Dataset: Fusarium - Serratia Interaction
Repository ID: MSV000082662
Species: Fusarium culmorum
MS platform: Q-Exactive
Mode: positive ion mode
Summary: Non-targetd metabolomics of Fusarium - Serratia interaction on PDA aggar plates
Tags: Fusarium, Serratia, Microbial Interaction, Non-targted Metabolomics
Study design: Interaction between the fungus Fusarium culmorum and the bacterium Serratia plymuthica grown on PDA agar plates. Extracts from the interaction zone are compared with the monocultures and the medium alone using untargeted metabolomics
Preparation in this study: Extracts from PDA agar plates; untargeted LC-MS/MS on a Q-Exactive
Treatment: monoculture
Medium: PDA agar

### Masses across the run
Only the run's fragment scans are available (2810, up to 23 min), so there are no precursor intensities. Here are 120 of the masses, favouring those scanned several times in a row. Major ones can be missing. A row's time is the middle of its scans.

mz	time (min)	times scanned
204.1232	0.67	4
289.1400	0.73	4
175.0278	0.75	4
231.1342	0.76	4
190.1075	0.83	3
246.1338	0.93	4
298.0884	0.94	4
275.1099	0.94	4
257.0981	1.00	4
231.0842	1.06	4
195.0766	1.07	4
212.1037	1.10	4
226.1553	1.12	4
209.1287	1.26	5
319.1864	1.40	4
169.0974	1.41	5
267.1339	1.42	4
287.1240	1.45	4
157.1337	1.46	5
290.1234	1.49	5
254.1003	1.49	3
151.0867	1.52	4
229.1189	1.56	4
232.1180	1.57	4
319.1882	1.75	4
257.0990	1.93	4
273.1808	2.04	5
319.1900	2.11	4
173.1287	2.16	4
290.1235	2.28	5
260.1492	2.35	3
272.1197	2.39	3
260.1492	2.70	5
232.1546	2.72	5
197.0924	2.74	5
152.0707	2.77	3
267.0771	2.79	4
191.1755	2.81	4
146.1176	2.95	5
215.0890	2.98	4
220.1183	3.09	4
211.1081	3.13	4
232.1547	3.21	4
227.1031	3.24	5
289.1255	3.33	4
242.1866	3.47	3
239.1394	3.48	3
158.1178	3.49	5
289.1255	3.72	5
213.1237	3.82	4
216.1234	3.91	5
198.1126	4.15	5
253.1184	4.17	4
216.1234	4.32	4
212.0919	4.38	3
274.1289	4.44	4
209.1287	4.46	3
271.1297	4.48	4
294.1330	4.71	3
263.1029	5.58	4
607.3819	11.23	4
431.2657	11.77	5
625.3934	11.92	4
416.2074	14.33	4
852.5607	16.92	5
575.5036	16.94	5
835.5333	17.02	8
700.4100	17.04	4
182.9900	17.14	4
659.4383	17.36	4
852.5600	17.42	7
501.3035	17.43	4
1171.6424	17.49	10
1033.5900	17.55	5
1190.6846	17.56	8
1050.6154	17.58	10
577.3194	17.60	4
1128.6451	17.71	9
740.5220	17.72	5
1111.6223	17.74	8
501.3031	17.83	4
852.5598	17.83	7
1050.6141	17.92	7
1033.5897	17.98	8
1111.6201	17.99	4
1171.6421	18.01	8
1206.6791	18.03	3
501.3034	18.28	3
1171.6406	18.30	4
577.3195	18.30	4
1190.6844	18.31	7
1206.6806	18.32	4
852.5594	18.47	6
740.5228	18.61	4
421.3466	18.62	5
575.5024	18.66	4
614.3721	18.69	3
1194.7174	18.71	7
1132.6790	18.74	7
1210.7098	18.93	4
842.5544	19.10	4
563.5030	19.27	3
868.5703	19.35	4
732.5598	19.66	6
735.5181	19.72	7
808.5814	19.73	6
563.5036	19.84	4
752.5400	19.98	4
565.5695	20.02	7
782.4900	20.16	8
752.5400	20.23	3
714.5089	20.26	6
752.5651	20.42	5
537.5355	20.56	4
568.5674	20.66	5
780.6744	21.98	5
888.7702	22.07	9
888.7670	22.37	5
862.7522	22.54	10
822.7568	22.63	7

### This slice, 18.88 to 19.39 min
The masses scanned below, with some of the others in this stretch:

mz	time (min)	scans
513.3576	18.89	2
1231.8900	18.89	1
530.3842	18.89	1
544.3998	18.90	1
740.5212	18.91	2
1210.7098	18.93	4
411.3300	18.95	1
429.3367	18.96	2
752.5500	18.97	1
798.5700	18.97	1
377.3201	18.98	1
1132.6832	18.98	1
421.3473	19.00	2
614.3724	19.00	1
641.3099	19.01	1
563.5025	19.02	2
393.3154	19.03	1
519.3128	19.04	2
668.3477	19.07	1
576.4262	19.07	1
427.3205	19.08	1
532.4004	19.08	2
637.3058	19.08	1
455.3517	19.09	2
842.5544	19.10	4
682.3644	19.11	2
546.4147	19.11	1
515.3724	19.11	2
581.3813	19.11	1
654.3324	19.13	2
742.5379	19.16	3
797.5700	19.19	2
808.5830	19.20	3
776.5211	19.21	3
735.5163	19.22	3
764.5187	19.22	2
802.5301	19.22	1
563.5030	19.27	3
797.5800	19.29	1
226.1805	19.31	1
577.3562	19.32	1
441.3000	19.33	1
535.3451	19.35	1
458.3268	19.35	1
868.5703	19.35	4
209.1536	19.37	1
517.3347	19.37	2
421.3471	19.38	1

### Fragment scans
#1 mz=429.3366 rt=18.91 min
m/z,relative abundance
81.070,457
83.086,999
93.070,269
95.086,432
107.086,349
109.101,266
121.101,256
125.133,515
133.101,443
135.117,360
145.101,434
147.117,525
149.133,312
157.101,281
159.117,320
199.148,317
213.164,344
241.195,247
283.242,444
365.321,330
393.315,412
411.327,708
Level 3: related to the [M+H]+ ion of Ergosterol, CC(C)C(C)C=CC(C)C1CCC2C3=CC=C4CC(O)CCC4(C)C3CCC21C, with +O2 (+31.9898 Da). So [M+H]+ of C28H44O3. The formula is firmer than the structure.
Peak assignments:
81.070: C6H9+
83.086: C6H11+
93.070: C7H9+
95.086: C7H11+
107.086: C8H11+
109.101: C8H13+
121.101: C9H13+
125.133: C9H17+
133.101: C10H13+
135.117: C10H15+
145.101: C11H13+
147.117: C11H15+
149.133: C11H17+
157.101: C12H13+
159.117: C12H15+
199.148: C15H19+
213.164: C16H21+
411.327: C28H43O2+ (loss of H2O)

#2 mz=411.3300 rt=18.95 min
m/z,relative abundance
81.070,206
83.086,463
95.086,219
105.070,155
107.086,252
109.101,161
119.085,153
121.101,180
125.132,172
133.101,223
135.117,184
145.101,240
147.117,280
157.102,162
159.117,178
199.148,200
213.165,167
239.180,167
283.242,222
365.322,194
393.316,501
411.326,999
Small ions: 159.117 C12H15+, 157.102 C12H13+, 147.117 C11H15+, 145.101 C11H13+, 135.117 C10H15+, 133.101 C10H13+, 125.132 C9H17+, 121.101 C9H13+, 119.085 C9H11+, 109.101 C8H13+, 107.086 C8H11+, 105.070 C8H9+, 95.086 C7H11+, 83.086 C6H11+, 81.070 C6H9+.

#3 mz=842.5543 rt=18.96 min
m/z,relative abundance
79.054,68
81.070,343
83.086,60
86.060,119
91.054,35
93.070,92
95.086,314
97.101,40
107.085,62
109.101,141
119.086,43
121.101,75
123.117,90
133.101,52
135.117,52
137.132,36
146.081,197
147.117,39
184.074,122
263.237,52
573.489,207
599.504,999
Likely formula C45H80NO11P ([M+H]+, ion C45H81NO11P+).
Peak assignments:
79.054: C6H7+
81.070: C6H9+
83.086: C6H11+
86.060: C4H8NO+
93.070: C7H9+
95.086: C7H11+
97.101: C7H13+
107.085: C8H11+
109.101: C8H13+
119.086: C9H11+
121.101: C9H13+
123.117: C9H15+
133.101: C10H13+
135.117: C10H15+
146.081: C6H12NO3+
184.074: C5H15NO4P+
263.237: C18H31O+
573.489: C37H65O4+
599.504: C39H67O4+

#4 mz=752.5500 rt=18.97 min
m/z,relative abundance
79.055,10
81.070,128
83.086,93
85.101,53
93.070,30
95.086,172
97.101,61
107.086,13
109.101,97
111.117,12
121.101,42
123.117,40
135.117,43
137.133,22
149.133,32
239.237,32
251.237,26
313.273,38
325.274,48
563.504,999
Tentative composition C37H79NNaO12+. Another ion of the same compound would help confirm this.
Peak assignments:
81.070: C6H9+
83.086: C6H11+
85.101: C6H13+
95.086: C7H11+
97.101: C7H13+
109.101: C8H13+
121.101: C9H13+
135.117: C10H15+
325.274: C20H37O3+
563.504: C36H67O4+

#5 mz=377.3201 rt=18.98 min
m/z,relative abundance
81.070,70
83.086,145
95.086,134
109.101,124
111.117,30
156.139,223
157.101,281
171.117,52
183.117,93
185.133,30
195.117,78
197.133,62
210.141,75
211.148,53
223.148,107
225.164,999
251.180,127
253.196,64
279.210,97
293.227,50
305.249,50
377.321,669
Likely formula C28H44O2 ([M+H-2H2O]+, ion C28H41+). Class: Steroids and steroid derivatives.
Peak assignments:
81.070: C6H9+
83.086: C6H11+
95.086: C7H11+
109.101: C8H13+
157.101: C12H13+
171.117: C13H15+
183.117: C14H15+
195.117: C15H15+
197.133: C15H17+
211.148: C16H19+
223.148: C17H19+
225.164: C17H21+
251.180: C19H23+
253.196: C19H25+
279.210: C21H27+ (loss of C7H14)
293.227: C22H29+ (loss of C6H12)
377.321: C28H41+ (precursor)

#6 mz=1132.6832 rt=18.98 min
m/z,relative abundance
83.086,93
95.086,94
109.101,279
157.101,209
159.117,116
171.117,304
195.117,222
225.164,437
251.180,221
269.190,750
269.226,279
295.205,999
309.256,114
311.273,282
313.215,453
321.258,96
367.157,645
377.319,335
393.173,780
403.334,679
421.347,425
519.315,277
Small ions: 171.117 C13H15+, 159.117 C12H15+, 157.101 C12H13+, 109.101 C8H13+, 95.086 C7H11+, 83.086 C6H11+.

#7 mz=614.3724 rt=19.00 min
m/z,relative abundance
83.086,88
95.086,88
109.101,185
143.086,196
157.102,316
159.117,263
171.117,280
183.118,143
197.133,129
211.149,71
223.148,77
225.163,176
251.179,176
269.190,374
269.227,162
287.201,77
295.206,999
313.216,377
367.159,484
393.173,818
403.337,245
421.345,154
Small ions: 171.117 C13H15+, 159.117 C12H15+, 157.102 C12H13+, 143.086 C11H11+, 109.101 C8H13+, 95.086 C7H11+, 83.086 C6H11+.

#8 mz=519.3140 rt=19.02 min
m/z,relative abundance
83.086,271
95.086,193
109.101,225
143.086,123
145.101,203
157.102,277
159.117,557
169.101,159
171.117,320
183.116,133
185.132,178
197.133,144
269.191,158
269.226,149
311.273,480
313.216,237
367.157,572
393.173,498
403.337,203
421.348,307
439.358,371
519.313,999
Mass differences fit SO3 to 439.358. Candidate ion formulas, none certain: C30H47O5S+, score 0.76; C32H44N2O2P+, score 0.22. If C30H47O5S+: fragments: 439.358 C30H47O2+, 421.348 C30H45O+, 393.173 C21H29O5S+, 367.157 C19H27O5S+, 313.216 C21H29O2+, 311.273 C23H35+, 269.226 C20H29+, 269.191 C19H25O+, 197.133 C15H17+, 185.132 C14H17+, 183.116 C14H15+, 171.117 C13H15+, 169.101 C13H13+, 159.117 C12H15+, 157.102 C12H13+, 145.101 C11H13+, 143.086 C11H11+, 109.101 C8H13+, 95.086 C7H11+, 83.086 C6H11+.

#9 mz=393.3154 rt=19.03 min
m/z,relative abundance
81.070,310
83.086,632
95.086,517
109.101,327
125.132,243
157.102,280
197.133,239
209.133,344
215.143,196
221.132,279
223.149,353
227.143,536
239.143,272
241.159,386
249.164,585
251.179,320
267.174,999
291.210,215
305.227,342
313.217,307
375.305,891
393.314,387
The ion is C28H41O+.
Peak assignments:
81.070: C6H9+
83.086: C6H11+
95.086: C7H11+
109.101: C8H13+
125.132: C9H17+
157.102: C12H13+
197.133: C15H17+
209.133: C16H17+
215.143: C15H19O+
221.132: C17H17+
223.149: C17H19+
227.143: C16H19O+
239.143: C17H19O+
241.159: C17H21O+
249.164: C19H21+
251.179: C19H23+
267.174: C19H23O+
291.210: C22H27+
305.227: C23H29+ (loss of C5H12O)
375.305: C28H39+ (loss of H2O)
393.314: C28H41O+ (precursor)

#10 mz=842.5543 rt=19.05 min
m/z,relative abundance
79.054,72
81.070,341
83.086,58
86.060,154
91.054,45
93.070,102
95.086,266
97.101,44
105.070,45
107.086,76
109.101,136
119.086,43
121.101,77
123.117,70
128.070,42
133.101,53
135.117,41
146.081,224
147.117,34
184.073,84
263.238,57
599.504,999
Likely formula C45H80NO11P ([M+H]+, ion C45H81NO11P+).
Peak assignments:
79.054: C6H7+
81.070: C6H9+
83.086: C6H11+
86.060: C4H8NO+
91.054: C7H7+
93.070: C7H9+
95.086: C7H11+
97.101: C7H13+
105.070: C8H9+
107.086: C8H11+
109.101: C8H13+
119.086: C9H11+
121.101: C9H13+
123.117: C9H15+
128.070: C6H10NO2+
133.101: C10H13+
135.117: C10H15+
146.081: C6H12NO3+
184.073: C5H15NO4P+
263.238: C18H31O+
599.504: C39H67O4+

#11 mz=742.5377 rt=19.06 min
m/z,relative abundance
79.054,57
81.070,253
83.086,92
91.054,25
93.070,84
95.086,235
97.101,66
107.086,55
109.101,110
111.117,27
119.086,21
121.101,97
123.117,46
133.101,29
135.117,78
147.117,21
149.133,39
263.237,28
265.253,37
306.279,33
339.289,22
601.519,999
Fragments are those of a phosphatidylethanolamine. Mass fits PE 36:3, C41H76NO8P, as [M+H]+.
Peak assignments:
79.054: C6H7+
81.070: C6H9+
83.086: C6H11+
93.070: C7H9+
95.086: C7H11+
97.101: C7H13+
107.086: C8H11+
109.101: C8H13+
121.101: C9H13+
123.117: C9H15+
135.117: C10H15+
601.519: C39H69O4+

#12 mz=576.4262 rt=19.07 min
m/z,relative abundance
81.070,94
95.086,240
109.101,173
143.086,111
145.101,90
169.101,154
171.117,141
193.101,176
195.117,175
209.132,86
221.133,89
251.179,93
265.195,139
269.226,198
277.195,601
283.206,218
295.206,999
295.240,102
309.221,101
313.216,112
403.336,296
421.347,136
Likely formula C34H54O6 ([M+NH4]+, ion C34H58NO6+). Class: Steroids and steroid derivatives.
Peak assignments:
81.070: C6H9+
95.086: C7H11+
109.101: C8H13+
143.086: C11H11+
145.101: C11H13+
169.101: C13H13+
171.117: C13H15+
193.101: C15H13+
195.117: C15H15+
209.132: C16H17+
221.133: C17H17+
251.179: C19H23+
265.195: C20H25+
269.226: C20H29+
277.195: C21H25+
283.206: C20H27O+
295.206: C21H27O+
309.221: C22H29O+
313.216: C21H29O2+

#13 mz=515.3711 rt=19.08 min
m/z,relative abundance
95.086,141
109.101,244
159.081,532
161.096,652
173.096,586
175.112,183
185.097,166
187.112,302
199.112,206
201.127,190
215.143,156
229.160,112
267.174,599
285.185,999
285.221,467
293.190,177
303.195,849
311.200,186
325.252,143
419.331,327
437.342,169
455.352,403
The ion is C32H51O5+.
Peak assignments:
95.086: C7H11+
109.101: C8H13+
159.081: C11H11O+
161.096: C11H13O+
173.096: C12H13O+
175.112: C12H15O+
185.097: C13H13O+
187.112: C13H15O+
199.112: C14H15O+
201.127: C14H17O+
215.143: C15H19O+
229.160: C16H21O+
267.174: C19H23O+
285.185: C19H25O2+
285.221: C20H29O+
303.195: C19H27O3+
311.200: C21H27O2+
325.252: C23H33O+
419.331: C30H43O+
437.342: C30H45O2+ (loss of C2H6O3)
455.352: C30H47O3+ (loss of C2H4O2)

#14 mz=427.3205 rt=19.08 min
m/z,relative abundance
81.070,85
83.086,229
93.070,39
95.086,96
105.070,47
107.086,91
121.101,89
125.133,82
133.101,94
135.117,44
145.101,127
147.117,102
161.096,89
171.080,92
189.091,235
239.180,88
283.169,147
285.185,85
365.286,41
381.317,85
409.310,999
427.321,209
The ion is C28H43O3+.
Peak assignments:
81.070: C6H9+
83.086: C6H11+
95.086: C7H11+
105.070: C8H9+
107.086: C8H11+
121.101: C9H13+
125.133: C9H17+
133.101: C10H13+
135.117: C10H15+
145.101: C11H13+
147.117: C11H15+
161.096: C11H13O+
171.080: C12H11O+
189.091: C12H13O2+
239.180: C18H23+
283.169: C19H23O2+
285.185: C19H25O2+
365.286: C26H37O+ (loss of C2H6O2)
409.310: C28H41O2+ (loss of H2O)
427.321: C28H43O3+ (precursor)

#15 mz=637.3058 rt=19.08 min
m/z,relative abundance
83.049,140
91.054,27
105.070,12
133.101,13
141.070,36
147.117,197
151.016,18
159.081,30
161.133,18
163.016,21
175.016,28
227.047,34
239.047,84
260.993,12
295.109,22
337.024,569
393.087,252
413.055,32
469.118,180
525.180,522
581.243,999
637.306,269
[M+H]+ of C33H50O8P2; best candidate, uncertain: CC(C)(C)c1ccc(OP2(=O)OCC3(CO2)COP(=O)(Oc2ccc(C(C)(C)C)cc2C(C)(C)C)OC3)c(C(C)(C)C)c1. Class: Organic phosphoric acids and derivatives.
Possible structures for C33H50O8P2 [M+H]+ (probability):
CC(C)(C)c1ccc(OP2(=O)OCC3(CO2)COP(=O)(Oc2ccc(C(C)(C)C)cc2C(C)(C)C)OC3)c(C(C)(C)C)c1: 65%
none of these: 35%
Peak assignments:
83.049: C5H7O+
147.117: C11H15+
239.047: C11H12O4P+
337.024: C11H15O8P2+
393.087: C15H23O8P2+
469.118: C21H27O8P2+
525.180: C25H35O8P2+
581.243: C29H43O8P2+ (loss of C4H8)
637.306: C33H51O8P2+ (precursor)

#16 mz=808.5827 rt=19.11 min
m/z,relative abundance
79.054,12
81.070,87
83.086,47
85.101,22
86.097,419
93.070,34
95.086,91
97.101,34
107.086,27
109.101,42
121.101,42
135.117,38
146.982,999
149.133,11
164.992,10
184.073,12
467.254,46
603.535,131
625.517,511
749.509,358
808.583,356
Likely formula C44H84NO8P ([M+Na]+, ion C44H84NNaO8P+). Class: Glycerophospholipids.
Peak assignments:
81.070: C6H9+
83.086: C6H11+
86.097: C5H12N+
95.086: C7H11+
109.101: C8H13+
121.101: C9H13+
146.982: C2H5NaO4P+
467.254: C23H41NaO6P+
749.509: C41H75NaO8P+ (loss of C3H9N)
808.583: C44H84NNaO8P+ (precursor)

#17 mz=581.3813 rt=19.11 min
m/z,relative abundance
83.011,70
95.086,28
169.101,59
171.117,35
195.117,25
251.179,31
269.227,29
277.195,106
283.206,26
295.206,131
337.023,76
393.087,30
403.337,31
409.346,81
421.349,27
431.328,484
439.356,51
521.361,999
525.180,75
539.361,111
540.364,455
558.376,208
Elutes with scan 12, and the two masses fit one molecule, C34H54O6, as [M+NH4]+ there and [M+Na]+ here. That would make the ion C34H54NaO6+.
Peak assignments:
83.011: C2H4NaO2+
169.101: C13H13+
277.195: C21H25+
295.206: C21H27O+
431.328: C29H44NaO+
521.361: C32H50NaO4+ (loss of C2H4O2)

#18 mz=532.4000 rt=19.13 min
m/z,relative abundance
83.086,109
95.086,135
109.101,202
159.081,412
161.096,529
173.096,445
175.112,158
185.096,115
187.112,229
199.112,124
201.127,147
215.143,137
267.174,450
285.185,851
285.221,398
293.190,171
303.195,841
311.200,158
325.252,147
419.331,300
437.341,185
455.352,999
Tentative composition C32H54NO5+.
Peak assignments:
83.086: C6H11+
95.086: C7H11+
109.101: C8H13+
159.081: C11H11O+
161.096: C11H13O+
173.096: C12H13O+
175.112: C12H15O+
185.096: C13H13O+
187.112: C13H15O+
199.112: C14H15O+
201.127: C14H17O+
215.143: C15H19O+
267.174: C19H23O+
285.185: C19H25O2+
285.221: C20H29O+
303.195: C19H27O3+
325.252: C23H33O+
419.331: C30H43O+
437.341: C30H45O2+
455.352: C30H47O3+ (loss of C2H7NO2)

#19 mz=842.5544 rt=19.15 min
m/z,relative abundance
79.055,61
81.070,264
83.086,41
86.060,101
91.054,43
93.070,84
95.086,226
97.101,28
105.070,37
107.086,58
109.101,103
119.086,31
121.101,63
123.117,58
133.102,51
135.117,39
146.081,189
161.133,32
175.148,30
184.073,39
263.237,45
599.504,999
Likely formula C45H80NO11P ([M+H]+, ion C45H81NO11P+).
Peak assignments:
79.055: C6H7+
81.070: C6H9+
83.086: C6H11+
86.060: C4H8NO+
91.054: C7H7+
93.070: C7H9+
95.086: C7H11+
107.086: C8H11+
109.101: C8H13+
121.101: C9H13+
123.117: C9H15+
133.102: C10H13+
146.081: C6H12NO3+
263.237: C18H31O+
599.504: C39H67O4+

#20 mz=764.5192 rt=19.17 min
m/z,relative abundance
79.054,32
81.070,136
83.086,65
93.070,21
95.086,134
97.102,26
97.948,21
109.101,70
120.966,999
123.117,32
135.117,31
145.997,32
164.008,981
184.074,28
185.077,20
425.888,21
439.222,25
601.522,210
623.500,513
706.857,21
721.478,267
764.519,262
The ion is C41H76NNaO8P+. Class: Glycerophospholipids.
Peak assignments:
81.070: C6H9+
83.086: C6H11+
95.086: C7H11+
109.101: C8H13+
164.008: C2H8NNaO4P+
601.522: C39H69O4+
623.500: C39H68NaO4+
721.478: C39H71NaO8P+ (loss of C2H5N)
764.519: C41H76NNaO8P+ (precursor)

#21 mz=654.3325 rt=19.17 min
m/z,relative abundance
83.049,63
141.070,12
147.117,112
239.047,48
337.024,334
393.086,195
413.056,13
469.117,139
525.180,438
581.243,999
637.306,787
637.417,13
Elutes with scan 15, and together they fit one molecule, C33H50O8P2, as [M+H]+ there and [M+NH4]+ here. [M+NH4]+ of C33H50O8P2; best candidate, uncertain: CC(C)(C)c1ccc(OP2(=O)OCC3(CO2)COP(=O)(Oc2ccc(C(C)(C)C)cc2C(C)(C)C)OC3)c(C(C)(C)C)c1. Class: Organic phosphoric acids and derivatives.
Possible structures for C33H50O8P2 [M+NH4]+ (probability):
CC(C)(C)c1ccc(OP2(=O)OCC3(CO2)COP(=O)(Oc2ccc(C(C)(C)C)cc2C(C)(C)C)OC3)c(C(C)(C)C)c1: 66%
none of these: 34%
Peak assignments:
83.049: C5H7O+
147.117: C11H15+
239.047: C11H12O4P+
337.024: C11H15O8P2+
393.086: C15H23O8P2+
469.117: C21H27O8P2+
525.180: C25H35O8P2+
581.243: C29H43O8P2+ (loss of C4H11N)
637.306: C33H51O8P2+ (loss of NH3)

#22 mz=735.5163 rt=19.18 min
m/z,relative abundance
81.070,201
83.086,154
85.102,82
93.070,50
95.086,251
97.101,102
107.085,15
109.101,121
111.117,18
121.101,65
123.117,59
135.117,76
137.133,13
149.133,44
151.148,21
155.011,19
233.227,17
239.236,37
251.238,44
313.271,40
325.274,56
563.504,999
Tentative composition C39H76O10P+. Class: Glycerophospholipids.
Peak assignments:
81.070: C6H9+
83.086: C6H11+
85.102: C6H13+
93.070: C7H9+
95.086: C7H11+
97.101: C7H13+
109.101: C8H13+
121.101: C9H13+
123.117: C9H15+
135.117: C10H15+
149.133: C11H17+
251.238: C17H31O+
325.274: C20H37O3+
563.504: C36H67O4+

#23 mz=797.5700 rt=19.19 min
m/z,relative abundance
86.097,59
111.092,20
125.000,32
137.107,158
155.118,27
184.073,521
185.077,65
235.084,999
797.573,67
Small ions: 137.107 C8H13N2+, 86.097 C5H12N+.

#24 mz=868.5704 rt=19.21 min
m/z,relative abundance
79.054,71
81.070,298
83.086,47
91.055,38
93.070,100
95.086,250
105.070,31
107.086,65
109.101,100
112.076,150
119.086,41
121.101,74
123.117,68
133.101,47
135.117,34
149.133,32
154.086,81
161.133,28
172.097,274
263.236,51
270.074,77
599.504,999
Likely formula C47H82NO11P ([M+H]+, ion C47H83NO11P+).
Peak assignments:
79.054: C6H7+
81.070: C6H9+
83.086: C6H11+
93.070: C7H9+
95.086: C7H11+
107.086: C8H11+
109.101: C8H13+
112.076: C6H10NO+
119.086: C9H11+
121.101: C9H13+
123.117: C9H15+
133.101: C10H13+
154.086: C8H12NO2+
172.097: C8H14NO3+
263.236: C18H31O+
270.074: C8H17NO7P+
599.504: C39H67O4+

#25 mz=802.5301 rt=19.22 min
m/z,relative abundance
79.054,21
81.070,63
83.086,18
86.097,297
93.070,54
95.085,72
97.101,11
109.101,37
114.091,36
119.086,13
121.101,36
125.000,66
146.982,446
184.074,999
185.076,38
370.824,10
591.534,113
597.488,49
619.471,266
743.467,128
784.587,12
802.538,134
Small ions: 95.085 C7H11+, 93.070 C7H9+, 86.097 C5H12N+, 81.070 C6H9+.

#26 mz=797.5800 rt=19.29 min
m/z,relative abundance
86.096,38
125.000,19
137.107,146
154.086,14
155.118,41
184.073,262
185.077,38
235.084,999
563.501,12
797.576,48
Probably PC 36:5, C44H78NO8P, as [M+NH4]+. Another ion of the same compound would help confirm this.
Peak assignments:
137.107: C8H13N2+
155.118: C8H15N2O+
184.073: C5H15NO4P+
235.084: C8H16N2O4P+
797.576: C44H82N2O8P+ (precursor)

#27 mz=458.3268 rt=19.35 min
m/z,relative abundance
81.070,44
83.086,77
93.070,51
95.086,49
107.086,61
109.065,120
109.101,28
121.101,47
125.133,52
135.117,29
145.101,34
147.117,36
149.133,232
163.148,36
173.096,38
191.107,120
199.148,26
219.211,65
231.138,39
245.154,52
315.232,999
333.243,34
[M+NH4]+ of C28H40O4; best candidate, uncertain: Jiangxienone, CC(C)C(C)C=CC(C)C1CCC2C(=CC(=O)OC3(C)CCC=CC3=O)C(=O)CCC21C. Class: Prenol lipids.
Possible structures for C28H40O4 [M+NH4]+ (probability):
Jiangxienone, CC(C)C(C)C=CC(C)C1CCC2C(=CC(=O)OC3(C)CCC=CC3=O)C(=O)CCC21C: 57%
none of these: 43%
Peak assignments:
81.070: C6H9+
83.086: C6H11+
93.070: C7H9+
95.086: C7H11+
107.086: C8H11+
109.065: C7H9O+
121.101: C9H13+
125.133: C9H17+
149.133: C11H17+
191.107: C12H15O2+
219.211: C16H27+
245.154: C16H21O2+
315.232: C21H31O2+

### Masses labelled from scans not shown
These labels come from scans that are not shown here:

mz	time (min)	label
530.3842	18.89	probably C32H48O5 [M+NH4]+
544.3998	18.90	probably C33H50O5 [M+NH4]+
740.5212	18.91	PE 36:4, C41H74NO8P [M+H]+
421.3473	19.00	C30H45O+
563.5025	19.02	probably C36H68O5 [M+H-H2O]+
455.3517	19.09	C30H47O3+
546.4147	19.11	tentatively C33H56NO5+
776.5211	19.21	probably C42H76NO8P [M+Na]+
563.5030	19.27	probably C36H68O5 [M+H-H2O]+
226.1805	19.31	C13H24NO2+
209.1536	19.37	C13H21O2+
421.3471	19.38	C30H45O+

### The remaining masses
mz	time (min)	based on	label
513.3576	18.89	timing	probably [M+H]+ of the molecule that gives 530.3842 (C32H48O5)
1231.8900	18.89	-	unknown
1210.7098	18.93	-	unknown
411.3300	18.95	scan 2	unknown
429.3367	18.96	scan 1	probably C28H44O3 [M+H]+
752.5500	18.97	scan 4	tentatively C37H79NNaO12+
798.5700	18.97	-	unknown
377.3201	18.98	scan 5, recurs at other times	probably C28H44O2 [M+H-2H2O]+ (perhaps background, or a peak's tail)
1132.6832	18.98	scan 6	unknown
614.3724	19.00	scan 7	unknown
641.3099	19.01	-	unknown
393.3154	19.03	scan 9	C28H41O+
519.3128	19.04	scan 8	unknown
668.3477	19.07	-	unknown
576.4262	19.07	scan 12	probably C34H54O6 [M+NH4]+
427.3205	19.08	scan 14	C28H43O3+
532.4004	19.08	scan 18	tentatively C32H54NO5+
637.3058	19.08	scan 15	tentatively CC(C)(C)c1ccc(OP2(=O)OCC3(CO2)COP(=O)(Oc2ccc(C(C)(C)C)cc2C(C)(C)C)OC3)c(C(C)(C)C)c1, C33H50O8P2 [M+H]+, usually a lab contaminant
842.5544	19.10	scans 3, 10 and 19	probably C45H80NO11P [M+H]+
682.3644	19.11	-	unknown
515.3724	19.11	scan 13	C32H51O5+
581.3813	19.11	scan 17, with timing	probably [M+Na]+ of the molecule that gives 576.4262 (C34H54O6)
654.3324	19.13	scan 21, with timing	probably [M+NH4]+ of the molecule that gives 637.3058 (C33H50O8P2), usually a lab contaminant
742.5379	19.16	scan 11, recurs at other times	PE 36:3, C41H76NO8P [M+H]+ (perhaps background, or a peak's tail)
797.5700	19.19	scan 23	unknown
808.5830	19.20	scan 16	probably C44H84NO8P [M+Na]+
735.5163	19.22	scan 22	tentatively C39H76O10P+
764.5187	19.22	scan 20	C41H76NNaO8P+
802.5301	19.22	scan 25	unknown
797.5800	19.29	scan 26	likely PC 36:5, C44H78NO8P [M+NH4]+
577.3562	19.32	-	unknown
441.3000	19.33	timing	probably [M+H]+ of the molecule that gives 458.3268 (tentatively Jiangxienone)
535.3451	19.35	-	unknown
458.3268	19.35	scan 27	tentatively Jiangxienone, C28H40O4 [M+NH4]+
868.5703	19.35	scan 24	probably C47H82NO11P [M+H]+
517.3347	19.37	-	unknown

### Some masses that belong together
- At 18.89 min, 2 masses probably come from one molecule, C32H48O5: 530.3842 [M+NH4]+ and 513.3576 [M+H]+.
- At 19.07 min, 2 masses probably come from one molecule, C34H54O6: 576.4262 [M+NH4]+ and 581.3813 [M+Na]+.
- At 19.08 min, 2 masses probably come from one molecule, tentatively CC(C)(C)c1ccc(OP2(=O)OCC3(CO2)COP(=O)(Oc2ccc(C(C)(C)C)cc2C(C)(C)C)OC3)c(C(C)(C)C)c1 (C33H50O8P2), usually a lab contaminant: 637.3058 [M+H]+ and 654.3324 [M+NH4]+.
- At 19.35 min, 2 masses probably come from one molecule, tentatively Jiangxienone (C28H40O4): 458.3268 [M+NH4]+ and 441.3000 [M+H]+.